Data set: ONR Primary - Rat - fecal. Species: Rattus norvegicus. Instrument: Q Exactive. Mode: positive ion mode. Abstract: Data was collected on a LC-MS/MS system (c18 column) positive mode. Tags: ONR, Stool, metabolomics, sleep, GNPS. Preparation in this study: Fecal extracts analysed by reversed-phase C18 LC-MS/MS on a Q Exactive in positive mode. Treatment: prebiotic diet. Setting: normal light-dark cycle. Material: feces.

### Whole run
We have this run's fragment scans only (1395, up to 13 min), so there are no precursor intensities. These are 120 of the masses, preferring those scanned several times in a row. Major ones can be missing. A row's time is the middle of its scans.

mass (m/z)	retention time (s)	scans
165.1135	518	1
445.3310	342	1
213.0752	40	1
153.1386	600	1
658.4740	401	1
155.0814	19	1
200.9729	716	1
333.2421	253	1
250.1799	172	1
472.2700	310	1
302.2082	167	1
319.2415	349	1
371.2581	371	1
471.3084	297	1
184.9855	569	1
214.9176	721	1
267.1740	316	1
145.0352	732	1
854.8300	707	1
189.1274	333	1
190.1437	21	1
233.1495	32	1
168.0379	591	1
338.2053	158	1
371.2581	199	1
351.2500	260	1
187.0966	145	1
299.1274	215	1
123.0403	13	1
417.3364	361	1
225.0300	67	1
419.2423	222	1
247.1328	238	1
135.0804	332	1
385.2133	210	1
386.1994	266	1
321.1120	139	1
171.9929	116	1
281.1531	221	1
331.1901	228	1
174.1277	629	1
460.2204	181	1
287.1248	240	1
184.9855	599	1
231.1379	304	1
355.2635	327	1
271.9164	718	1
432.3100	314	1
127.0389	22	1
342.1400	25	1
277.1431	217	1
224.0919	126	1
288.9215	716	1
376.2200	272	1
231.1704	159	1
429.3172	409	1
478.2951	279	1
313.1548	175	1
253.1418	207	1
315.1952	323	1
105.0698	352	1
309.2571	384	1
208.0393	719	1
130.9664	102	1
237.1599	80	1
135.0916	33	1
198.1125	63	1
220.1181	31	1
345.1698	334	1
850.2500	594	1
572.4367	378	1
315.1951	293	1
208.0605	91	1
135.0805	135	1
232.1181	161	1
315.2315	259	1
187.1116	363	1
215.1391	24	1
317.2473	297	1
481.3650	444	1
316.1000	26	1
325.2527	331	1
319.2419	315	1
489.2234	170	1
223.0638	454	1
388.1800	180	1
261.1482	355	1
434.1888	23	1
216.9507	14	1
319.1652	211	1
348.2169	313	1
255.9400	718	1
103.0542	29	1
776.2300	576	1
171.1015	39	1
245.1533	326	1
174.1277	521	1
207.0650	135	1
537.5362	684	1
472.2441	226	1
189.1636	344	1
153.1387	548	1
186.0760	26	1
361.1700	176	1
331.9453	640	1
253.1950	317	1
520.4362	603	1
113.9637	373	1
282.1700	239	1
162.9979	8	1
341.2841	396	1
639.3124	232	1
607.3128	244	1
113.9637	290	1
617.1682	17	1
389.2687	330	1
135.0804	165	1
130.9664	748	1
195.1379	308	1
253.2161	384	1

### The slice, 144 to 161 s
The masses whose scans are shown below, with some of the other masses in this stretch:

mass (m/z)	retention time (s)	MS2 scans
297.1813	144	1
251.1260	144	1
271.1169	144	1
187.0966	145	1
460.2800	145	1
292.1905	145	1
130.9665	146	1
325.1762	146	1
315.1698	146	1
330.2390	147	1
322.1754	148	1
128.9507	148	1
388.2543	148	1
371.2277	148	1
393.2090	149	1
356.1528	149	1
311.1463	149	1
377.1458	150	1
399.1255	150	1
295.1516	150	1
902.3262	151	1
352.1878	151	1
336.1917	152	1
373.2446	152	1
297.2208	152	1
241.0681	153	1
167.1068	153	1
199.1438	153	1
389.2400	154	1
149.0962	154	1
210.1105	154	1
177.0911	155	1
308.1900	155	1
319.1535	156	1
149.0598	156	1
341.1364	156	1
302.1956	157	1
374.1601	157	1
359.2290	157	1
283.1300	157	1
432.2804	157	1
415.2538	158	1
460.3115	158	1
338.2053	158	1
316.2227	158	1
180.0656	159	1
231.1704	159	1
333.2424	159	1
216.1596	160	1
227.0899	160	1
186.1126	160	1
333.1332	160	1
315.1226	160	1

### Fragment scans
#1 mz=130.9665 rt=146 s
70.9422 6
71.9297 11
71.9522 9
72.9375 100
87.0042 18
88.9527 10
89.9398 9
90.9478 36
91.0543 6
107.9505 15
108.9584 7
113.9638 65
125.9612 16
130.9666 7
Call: Likely inorganic or metal-containing ion. Confidence 0.80.

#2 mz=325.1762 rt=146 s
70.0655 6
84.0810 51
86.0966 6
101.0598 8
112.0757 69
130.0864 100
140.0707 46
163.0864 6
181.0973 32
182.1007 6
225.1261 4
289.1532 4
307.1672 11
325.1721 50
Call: Tentative composition C16H25N2O5+. Confidence 0.63.
Peak formulas, by exact mass:
181.0973 C9H13N2O2+ loss of C7H12O3
163.0864 C9H11N2O+ loss of C7H14O4
140.0707 C7H10NO2+ loss of C9H15NO3
130.0864 C6H12NO2+ loss of C10H13NO3
112.0757 C6H10NO+
101.0598 C5H9O2+
86.0966 C5H12N+
84.0810 C5H10N+
70.0655 C4H8N+

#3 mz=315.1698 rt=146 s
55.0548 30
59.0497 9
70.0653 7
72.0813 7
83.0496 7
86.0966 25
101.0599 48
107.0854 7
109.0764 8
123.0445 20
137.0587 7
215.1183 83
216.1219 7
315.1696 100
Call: Tentative composition C18H23N2O3+. Confidence 0.70.
Peak formulas, by exact mass:
315.1696 precursor
215.1183 C13H15N2O+ loss of C5H8O2
123.0445 C7H7O2+ loss of C11H16N2O
109.0764 C6H9N2+
107.0854 C8H11+
101.0599 C5H9O2+
86.0966 C5H12N+
83.0496 C5H7O+
72.0813 C4H10N+
70.0653 C4H8N+
59.0497 C3H7O+
55.0548 C4H7+

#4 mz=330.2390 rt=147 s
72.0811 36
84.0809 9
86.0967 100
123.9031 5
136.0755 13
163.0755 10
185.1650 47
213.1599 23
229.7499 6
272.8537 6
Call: C16H32N3O4+; most likely C16H31N3O4 as [M+H]+. No structure assigned. Confidence 0.97.
Peak formulas, by exact mass:
213.1599 C11H21N2O2+ loss of C5H11NO2
185.1650 C10H21N2O+ loss of C6H11NO3
163.0755 C10H11O2+
136.0755 C8H10NO+
86.0967 C5H12N+
84.0809 C5H10N+
72.0811 C4H10N+
Chance of each structure for C16H31N3O4 [M+H]+:
Leu-Val-Val, CC(C)CC(N)C(=O)NC(C(=O)NC(C(=O)O)C(C)C)C(C)C, p=0.11
Ile-Val-Val, CCC(C)C(N)C(=O)NC(C(=O)NC(C(=O)O)C(C)C)C(C)C, p=0.05
Val-Ile-Val, CCC(C)C(NC(=O)C(N)C(C)C)C(=O)NC(C(=O)O)C(C)C, p=0.05
Val-Leu-Val, CC(C)CC(NC(=O)C(N)C(C)C)C(=O)NC(C(=O)O)C(C)C, p=0.03
something else, p=0.76

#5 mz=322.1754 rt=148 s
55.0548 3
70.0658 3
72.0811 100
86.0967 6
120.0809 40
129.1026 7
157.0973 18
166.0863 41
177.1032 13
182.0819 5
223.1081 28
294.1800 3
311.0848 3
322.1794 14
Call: Likely Val-Gly-Phe, CC(C)C(N)C(=O)NCC(=O)NC(Cc1ccccc1)C(=O)O or a close isomer (C16H23N3O4, [M+H]+). Confidence 0.71. Likely class: Polypeptides.
Peak formulas, by exact mass:
322.1794 precursor
223.1081 C11H15N2O3+ loss of C5H9NO
182.0819 C9H12NO3+ loss of C7H12N2O
177.1032 C10H13N2O+ loss of C6H11NO3
166.0863 C9H12NO2+ loss of C7H12N2O2
157.0973 C7H13N2O2+ loss of C9H11NO2
129.1026 C6H13N2O+ loss of C10H11NO3
120.0809 C8H10N+
86.0967 C5H12N+
72.0811 C4H10N+

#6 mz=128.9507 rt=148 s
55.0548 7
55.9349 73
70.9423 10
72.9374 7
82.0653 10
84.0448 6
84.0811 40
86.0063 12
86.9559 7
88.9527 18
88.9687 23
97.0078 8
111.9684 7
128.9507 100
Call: Likely inorganic or metal-containing ion. Confidence 0.80.

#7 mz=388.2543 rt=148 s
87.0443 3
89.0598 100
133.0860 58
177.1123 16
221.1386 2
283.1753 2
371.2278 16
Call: Best structure, with high confidence: Octaethylene glycol, OCCOCCOCCOCCOCCOCCOCCOCCO (C16H34O9, [M+NH4]+). Confidence 0.90. Likely class: Organooxygen compounds.
Peak formulas, by exact mass:
371.2278 C16H35O9+ loss of NH3
177.1123 C8H17O4+
133.0860 C6H13O3+
89.0598 C4H9O2+
Chance of each structure for C16H34O9 [M+NH4]+:
Octaethylene glycol, OCCOCCOCCOCCOCCOCCOCCOCCO, p=0.90
something else, p=0.10

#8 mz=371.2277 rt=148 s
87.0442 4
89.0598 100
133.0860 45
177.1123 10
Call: Appears at about the same time as scan 7, and together they fit one molecule, C16H34O9, as [M+NH4]+ there and [M+H]+ here. Best structure, with high confidence: Octaethylene glycol, OCCOCCOCCOCCOCCOCCOCCOCCO (C16H34O9, [M+H]+). Confidence 0.92. Likely class: Organooxygen compounds.
Peak formulas, by exact mass:
177.1123 C8H17O4+ loss of C8H18O5
133.0860 C6H13O3+
89.0598 C4H9O2+
Chance of each structure for C16H34O9 [M+H]+:
Octaethylene glycol, OCCOCCOCCOCCOCCOCCOCCOCCO, p=0.92
something else, p=0.08

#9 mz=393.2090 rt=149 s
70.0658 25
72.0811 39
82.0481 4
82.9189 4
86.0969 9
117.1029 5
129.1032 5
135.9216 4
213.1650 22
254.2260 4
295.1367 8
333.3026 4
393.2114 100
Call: Comes out with scan 7, and the two masses fit one molecule, C16H34O9, as [M+NH4]+ there and [M+Na]+ here. Going by this scan only: Low-mass fragments fit 117.1029 C5H13N2O+, 86.0969 C5H12N+, 72.0811 C4H10N+, 70.0658 C4H8N+.

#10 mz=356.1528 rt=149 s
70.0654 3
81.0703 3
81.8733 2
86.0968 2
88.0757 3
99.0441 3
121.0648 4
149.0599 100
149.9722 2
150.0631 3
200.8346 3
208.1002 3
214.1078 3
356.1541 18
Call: Tentative formulas, best first: C17H26NO5S+, score 0.78. The first would be C17H25NO5S as [M+H]+.

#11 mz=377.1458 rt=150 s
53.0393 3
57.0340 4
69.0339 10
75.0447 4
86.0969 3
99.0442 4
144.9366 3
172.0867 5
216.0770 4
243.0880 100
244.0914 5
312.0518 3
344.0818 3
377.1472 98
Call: Level 2: Riboflavin | C17H20N4O6 | [M+H]+ | Cc1cc2nc3c(O)nc(=O)nc-3n(CC(O)C(O)C(O)CO)c2cc1C. Compound class: Organoheterocyclic compounds > Pteridines and derivatives.
Peak formulas, by exact mass:
377.1472 precursor
243.0880 C12H11N4O2+ loss of C5H10O4
216.0770 C11H10N3O2+ loss of C6H11NO4
172.0867 C10H10N3+
99.0442 C5H7O2+
75.0447 C3H7O2+
69.0339 C4H5O+
57.0340 C3H5O+
53.0393 C4H5+

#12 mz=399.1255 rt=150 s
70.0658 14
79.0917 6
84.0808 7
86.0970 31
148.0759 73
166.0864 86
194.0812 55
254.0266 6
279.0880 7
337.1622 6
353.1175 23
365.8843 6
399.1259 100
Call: [M+Na]+ of C17H20N4O6; best candidate, uncertain: Riboflavin, Cc1cc2nc3c(=O)[nH]c(=O)nc-3n(CC(O)C(O)C(O)CO)c2cc1C. A better scan would help confirm this. Confidence 0.64.
Peak formulas, by exact mass:
399.1259 precursor
279.0880 C15H11N4O2+
194.0812 C10H12NO3+
166.0864 C9H12NO2+
148.0759 C9H10NO+
86.0970 C5H12N+
84.0808 C5H10N+
70.0658 C4H8N+
Chance of each structure for C17H20N4O6 [M+Na]+:
Riboflavin, Cc1cc2nc3c(=O)[nH]c(=O)nc-3n(CC(O)C(O)C(O)CO)c2cc1C, p=0.64
something else, p=0.36

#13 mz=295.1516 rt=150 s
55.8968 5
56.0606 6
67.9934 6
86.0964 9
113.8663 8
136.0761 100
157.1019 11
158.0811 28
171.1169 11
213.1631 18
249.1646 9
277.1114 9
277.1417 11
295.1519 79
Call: Tentative composition C14H24NaO5+. This spectrum alone may not be enough to confirm it.

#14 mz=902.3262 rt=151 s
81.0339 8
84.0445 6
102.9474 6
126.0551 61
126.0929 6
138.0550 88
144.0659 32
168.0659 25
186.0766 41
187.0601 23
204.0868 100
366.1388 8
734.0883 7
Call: Low-mass fragments fit 168.0659 C8H10NO3+, 144.0659 C6H10NO3+, 138.0550 C7H8NO2+, 126.0551 C6H8NO2+, 84.0445 C4H6NO+, 81.0339 C5H5O+.

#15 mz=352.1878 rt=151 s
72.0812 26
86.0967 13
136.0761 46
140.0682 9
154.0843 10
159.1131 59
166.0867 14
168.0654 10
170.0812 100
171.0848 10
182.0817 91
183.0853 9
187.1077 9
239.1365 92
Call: C17H26N3O5+; most likely C17H25N3O5 as [M+H]+. No structure assigned. A better scan would help confirm this. Confidence 0.79.
Peak formulas, by exact mass:
187.1077 C8H15N2O3+ loss of C9H11NO2
182.0817 C9H12NO3+ loss of C8H14N2O2
170.0812 C8H12NO3+ loss of C9H14N2O2
168.0654 C8H10NO3+ loss of C9H16N2O2
166.0867 C9H12NO2+ loss of C8H14N2O3
159.1131 C7H15N2O2+ loss of C10H11NO3
136.0761 C8H10NO+
86.0967 C5H12N+
72.0812 C4H10N+
Chance of each structure for C17H25N3O5 [M+H]+:
Val-Ser-Phe, CC(C)C(N)C(=O)NC(CO)C(=O)NC(Cc1ccccc1)C(=O)O, p=0.19
something else, p=0.81

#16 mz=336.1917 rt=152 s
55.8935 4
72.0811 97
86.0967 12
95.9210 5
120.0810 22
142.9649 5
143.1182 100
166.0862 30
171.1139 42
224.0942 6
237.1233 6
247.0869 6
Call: [M+H]+ of C17H25N3O4; a weak lead is Ala-Val-Phe, CC(N)C(=O)NC(C(=O)NC(Cc1ccccc1)C(=O)O)C(C)C or something close to it. Confidence 0.53. Likely class: Polypeptides.
Peak formulas, by exact mass:
237.1233 C12H17N2O3+ loss of C5H9NO
171.1139 C8H15N2O2+ loss of C9H11NO2
166.0862 C9H12NO2+ loss of C8H14N2O2
143.1182 C7H15N2O+ loss of C10H11NO3
120.0810 C8H10N+
86.0967 C5H12N+
72.0811 C4H10N+
Chance of each structure for C17H25N3O4 [M+H]+:
Ala-Val-Phe, CC(N)C(=O)NC(C(=O)NC(Cc1ccccc1)C(=O)O)C(C)C, p=0.25
Val-Ala-Phe, CC(NC(=O)C(N)C(C)C)C(=O)NC(Cc1ccccc1)C(=O)O, p=0.07
something else, p=0.68

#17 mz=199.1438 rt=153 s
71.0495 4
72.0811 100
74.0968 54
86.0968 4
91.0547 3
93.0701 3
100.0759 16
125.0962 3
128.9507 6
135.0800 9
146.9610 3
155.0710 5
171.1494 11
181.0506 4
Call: Ion formula C10H19N2O2+; adduct and structure open. Confidence 1.00.
Peak formulas, by exact mass:
171.1494 C9H19N2O+ loss of CO
135.0800 C9H11O+
100.0759 C5H10NO+ loss of C5H9NO
74.0968 C4H12N+ loss of C6H7NO2
72.0811 C4H10N+ loss of C6H9NO2
Chance of each structure:
3,6-Diisopropylpiperazine-2,5-dione, CC(C)C1NC(=O)C(C(C)C)NC1=O as [M+H]+, p=0.18
3-propan-2-yl-6-propylpiperazine-2,5-dione, CCCC1NC(=O)C(C(C)C)NC1=O as [M+H]+, p=0.04
Valylvaline, CC(C)C(N)C(=O)NC(C(=O)O)C(C)C as [M+H-H2O]+, p=0.04
something else, p=0.74

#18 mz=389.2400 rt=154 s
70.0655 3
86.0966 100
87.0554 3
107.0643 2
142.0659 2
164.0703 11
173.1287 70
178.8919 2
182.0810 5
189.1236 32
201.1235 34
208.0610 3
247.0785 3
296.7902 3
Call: C17H33N4O6+; most likely C17H32N4O6 as [M+H]+. No structure assigned. Confidence 0.97.
Peak formulas, by exact mass:
201.1235 C9H17N2O3+ loss of C8H16N2O3
189.1236 C8H17N2O3+
182.0810 C9H12NO3+
173.1287 C8H17N2O2+
164.0703 C9H10NO2+
86.0966 C5H12N+
Chance of each structure for C17H32N4O6 [M+H]+:
CC(C)CC(NC(=O)C(N)CO)C(=O)NC(CC(C)C)C(=O)NCC(=O)O (in silico), p=0.12
CCC(C)C(NC(=O)C(N)CO)C(=O)NC(CC(C)C)C(=O)NCC(=O)O (in silico), p=0.03
something else, p=0.85

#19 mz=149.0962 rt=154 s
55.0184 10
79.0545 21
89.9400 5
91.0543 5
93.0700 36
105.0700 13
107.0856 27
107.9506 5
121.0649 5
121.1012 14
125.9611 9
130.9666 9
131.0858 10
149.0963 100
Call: Ion formula C10H13O+; adduct and structure open. Confidence 1.00.
Peak formulas, by exact mass:
149.0963 precursor
131.0858 C10H11+ loss of H2O
121.1012 C9H13+ loss of CO
121.0649 C8H9O+ loss of C2H4
107.0856 C8H11+ loss of C2H2O
105.0700 C8H9+ loss of C2H4O
93.0700 C7H9+ loss of C3H4O
91.0543 C7H7+ loss of C3H6O
79.0545 C6H7+ loss of C4H6O
55.0184 C3H3O+ loss of C7H10

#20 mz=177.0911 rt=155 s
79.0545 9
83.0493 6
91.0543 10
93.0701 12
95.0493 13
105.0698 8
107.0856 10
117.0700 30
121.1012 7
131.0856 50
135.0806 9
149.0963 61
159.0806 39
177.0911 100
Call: C11H13O2+; most likely C11H12O2 as [M+H]+. No structure assigned. Confidence 0.85.
Peak formulas, by exact mass:
177.0911 precursor
159.0806 C11H11O+ loss of H2O
149.0963 C10H13O+ loss of CO
135.0806 C9H11O+ loss of C2H2O
131.0856 C10H11+ loss of CH2O2
121.1012 C9H13+ loss of C2O2
117.0700 C9H9+ loss of C2H4O2
107.0856 C8H11+ loss of C3H2O2
105.0698 C8H9+ loss of C3H4O2
95.0493 C6H7O+ loss of C5H6O
93.0701 C7H9+ loss of C4H4O2
91.0543 C7H7+ loss of C4H6O2
83.0493 C5H7O+ loss of C6H6O
79.0545 C6H7+ loss of C5H6O2
Chance of each structure for C11H12O2 [M+H]+:
tetracyclo[6.3.0.02,6.05,9]undecane-3,11-dione, O=C1CC2C3CC(=O)C4C3CC2C14, p=0.06
2,3a,5,6,7,7a-hexahydro-1H-cyclopenta[a]pentalene-3,4-dione, O=C1CCC2=C1C1C(=O)CCC1C2, p=0.04
something else, p=0.90

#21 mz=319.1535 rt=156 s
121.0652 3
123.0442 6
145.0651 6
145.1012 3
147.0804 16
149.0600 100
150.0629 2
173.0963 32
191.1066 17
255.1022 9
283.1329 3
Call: Tentative composition C18H23O5+. Confidence 0.70.
Peak formulas, by exact mass:
255.1022 C16H15O3+
191.1066 C12H15O2+ loss of C6H8O3
173.0963 C12H13O+ loss of C6H10O4
149.0600 C9H9O2+ loss of C9H14O3
147.0804 C10H11O+ loss of C8H12O4
145.0651 C10H9O+ loss of C8H14O4
123.0442 C7H7O2+ loss of C11H16O3

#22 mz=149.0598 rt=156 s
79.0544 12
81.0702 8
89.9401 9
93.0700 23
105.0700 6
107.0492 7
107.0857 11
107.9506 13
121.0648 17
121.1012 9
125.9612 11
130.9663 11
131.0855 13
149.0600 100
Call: Ion formula C9H9O2+; adduct and structure open. Possibly formed in the source. Confidence 1.00.
Peak formulas, by exact mass:
149.0600 precursor
121.0648 C8H9O+ loss of CO
107.0492 C7H7O+ loss of C2H2O
105.0700 C8H9+ loss of CO2
93.0700 C7H9+ loss of C2O2
79.0544 C6H7+ loss of C3H2O2

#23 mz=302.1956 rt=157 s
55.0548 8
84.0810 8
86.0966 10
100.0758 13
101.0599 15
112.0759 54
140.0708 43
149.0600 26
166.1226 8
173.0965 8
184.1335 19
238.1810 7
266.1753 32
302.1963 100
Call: C15H28NO5+; most likely C15H27NO5 as [M+H]+. No structure assigned. Confidence 0.88.
Peak formulas, by exact mass:
302.1963 precursor
266.1753 C15H24NO3+ loss of 2 H2O
238.1810 C14H24NO2+ loss of CH2O2 + H2O
184.1335 C10H18NO2+ loss of C5H10O3
173.0965 C12H13O+
166.1226 C10H16NO+ loss of C5H12O4
149.0600 C9H9O2+
140.0708 C7H10NO2+ loss of C8H18O3
112.0759 C6H10NO+ loss of C9H18O4
101.0599 C5H9O2+
100.0758 C5H10NO+
86.0966 C5H12N+
84.0810 C5H10N+
55.0548 C4H7+

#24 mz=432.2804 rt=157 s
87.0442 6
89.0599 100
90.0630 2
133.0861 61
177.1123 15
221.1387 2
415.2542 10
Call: [M+NH4]+ of C18H38O10, probably Nonaethylene glycol, OCCOCCOCCOCCOCCOCCOCCOCCOCCO. Confidence 0.88. Likely class: Organooxygen compounds.
Peak formulas, by exact mass:
415.2542 C18H39O10+ loss of NH3
177.1123 C8H17O4+
133.0861 C6H13O3+
89.0599 C4H9O2+
87.0442 C4H7O2+
Chance of each structure for C18H38O10 [M+NH4]+:
Nonaethylene glycol, OCCOCCOCCOCCOCCOCCOCCOCCOCCO, p=0.88
something else, p=0.12

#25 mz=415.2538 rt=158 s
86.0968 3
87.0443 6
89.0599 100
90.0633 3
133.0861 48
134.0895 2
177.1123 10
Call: Comes out with scan 24, and together they fit one molecule, C18H38O10, as [M+NH4]+ there and [M+H]+ here. Tentative: Nonaethylene glycol (C18H38O10, [M+H]+), OCCOCCOCCOCCOCCOCCOCCOCCOCCO, or a close isomer. (Organooxygen compounds).
Peak formulas, by exact mass:
177.1123 C8H17O4+
133.0861 C6H13O3+
89.0599 C4H9O2+
87.0443 C4H7O2+

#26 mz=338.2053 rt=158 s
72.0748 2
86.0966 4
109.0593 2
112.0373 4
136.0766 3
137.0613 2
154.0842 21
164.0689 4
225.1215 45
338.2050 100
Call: C15H29N3NaO4+; most likely C15H29N3O4 as [M+Na]+. No structure assigned. Confidence 0.97.
Peak formulas, by exact mass:
338.2050 precursor
225.1215 C9H18N2NaO3+ loss of C6H11NO
164.0689 C7H11NNaO2+ loss of C8H18N2O2
154.0842 C6H13NNaO2+ loss of C9H16N2O2
136.0766 C8H10NO+
112.0373 C3H7NNaO2+
86.0966 C5H12N+

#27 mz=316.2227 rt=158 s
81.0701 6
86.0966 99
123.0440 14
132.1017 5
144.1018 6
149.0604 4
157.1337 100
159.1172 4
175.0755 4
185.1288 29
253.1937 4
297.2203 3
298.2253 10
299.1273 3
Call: Elutes with scan 26, and the two masses fit one molecule, C15H29N3O4, as [M+Na]+ there and [M+H]+ here. The ion is then C15H30N3O4+.
Peak formulas, by exact mass:
185.1288 C9H17N2O2+ loss of C6H13NO2
157.1337 C8H17N2O+ loss of C7H13NO3
144.1018 C7H14NO2+ loss of C8H16N2O2
132.1017 C6H14NO2+ loss of C9H16N2O2
123.0440 C7H7O2+
86.0966 C5H12N+
81.0701 C6H9+
Chance of each structure for C15H29N3O4 [M+H]+:
Ala-Ile-Ile, CCC(C)C(NC(=O)C(NC(=O)C(C)N)C(C)CC)C(=O)O, p=0.08
Ala-Ile-Leu, CCC(C)C(NC(=O)C(C)N)C(=O)NC(CC(C)C)C(=O)O, p=0.06
Ala-Leu-Ile, CCC(C)C(NC(=O)C(CC(C)C)NC(=O)C(C)N)C(=O)O, p=0.05
Ala-Leu-Leu, CC(C)CC(NC(=O)C(CC(C)C)NC(=O)C(C)N)C(=O)O, p=0.03
something else, p=0.78

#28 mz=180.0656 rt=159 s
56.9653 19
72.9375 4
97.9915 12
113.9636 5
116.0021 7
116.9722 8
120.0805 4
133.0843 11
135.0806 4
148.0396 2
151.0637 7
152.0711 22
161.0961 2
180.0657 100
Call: Tentative composition C9H10NO3+. Another ion of the same compound would help confirm this.

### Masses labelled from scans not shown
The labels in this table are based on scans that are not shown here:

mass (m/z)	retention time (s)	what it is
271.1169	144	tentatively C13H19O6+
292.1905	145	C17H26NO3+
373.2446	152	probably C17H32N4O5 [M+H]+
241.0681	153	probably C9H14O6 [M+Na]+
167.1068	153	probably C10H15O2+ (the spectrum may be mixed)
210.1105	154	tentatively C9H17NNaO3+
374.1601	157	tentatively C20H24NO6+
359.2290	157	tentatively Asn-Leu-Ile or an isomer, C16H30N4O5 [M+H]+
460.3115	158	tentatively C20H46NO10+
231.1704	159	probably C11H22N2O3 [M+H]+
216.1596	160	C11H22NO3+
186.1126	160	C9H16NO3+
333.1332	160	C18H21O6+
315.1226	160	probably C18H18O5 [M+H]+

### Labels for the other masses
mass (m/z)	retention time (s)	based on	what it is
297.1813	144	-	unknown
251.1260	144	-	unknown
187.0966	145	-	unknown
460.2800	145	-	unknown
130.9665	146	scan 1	probably an inorganic or metal-containing ion
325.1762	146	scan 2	tentatively C16H25N2O5+
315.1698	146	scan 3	tentatively C18H23N2O3+
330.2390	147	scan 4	probably C16H31N3O4 [M+H]+
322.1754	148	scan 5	likely Val-Gly-Phe or an isomer, C16H23N3O4 [M+H]+
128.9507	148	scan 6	probably an inorganic or metal-containing ion
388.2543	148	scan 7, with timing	probably [M+NH4]+ of the molecule that gives 371.2277 (Octaethylene glycol), usually a lab contaminant
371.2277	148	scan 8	Octaethylene glycol, C16H34O9 [M+H]+, usually a lab contaminant
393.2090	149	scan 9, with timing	probably [M+Na]+ of the molecule that gives 371.2277 (Octaethylene glycol), usually a lab contaminant
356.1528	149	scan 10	unknown
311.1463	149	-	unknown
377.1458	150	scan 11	putatively Riboflavin, C17H20N4O6 [M+H]+
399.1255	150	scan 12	tentatively Riboflavin, C17H20N4O6 [M+Na]+
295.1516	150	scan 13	tentatively C14H24NaO5+
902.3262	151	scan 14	unknown
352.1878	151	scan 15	probably C17H25N3O5 [M+H]+
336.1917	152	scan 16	tentatively Ala-Val-Phe or an isomer, C17H25N3O4 [M+H]+
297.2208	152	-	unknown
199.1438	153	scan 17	C10H19N2O2+
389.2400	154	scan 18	probably C17H32N4O6 [M+H]+
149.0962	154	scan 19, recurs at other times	C10H13O+ (perhaps background, or a peak's tail)
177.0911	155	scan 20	probably C11H12O2 [M+H]+
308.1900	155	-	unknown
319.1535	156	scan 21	tentatively C18H23O5+
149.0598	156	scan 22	C9H9O2+
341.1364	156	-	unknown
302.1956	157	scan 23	probably C15H27NO5 [M+H]+
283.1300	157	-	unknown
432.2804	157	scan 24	likely Nonaethylene glycol, C18H38O10 [M+NH4]+, usually a lab contaminant
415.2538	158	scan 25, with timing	probably [M+H]+ of the molecule that gives 432.2804 (likely Nonaethylene glycol), usually a lab contaminant
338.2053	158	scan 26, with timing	probably [M+Na]+ of the molecule that gives 316.2227 (C15H29N3O4)
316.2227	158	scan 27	probably C15H29N3O4 [M+H]+
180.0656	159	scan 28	tentatively C9H10NO3+
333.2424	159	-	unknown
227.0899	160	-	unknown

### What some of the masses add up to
- At 148 s, 3 masses probably come from one molecule, Octaethylene glycol (C16H34O9), usually a lab contaminant: 371.2277 [M+H]+, 393.2090 [M+Na]+ and 388.2543 [M+NH4]+.
- At 157 s, 2 masses probably come from one molecule, likely Nonaethylene glycol (C18H38O10), usually a lab contaminant: 432.2804 [M+NH4]+ and 415.2538 [M+H]+.
- At 158 s, 2 masses probably come from one molecule, C15H29N3O4: 316.2227 [M+H]+ and 338.2053 [M+Na]+.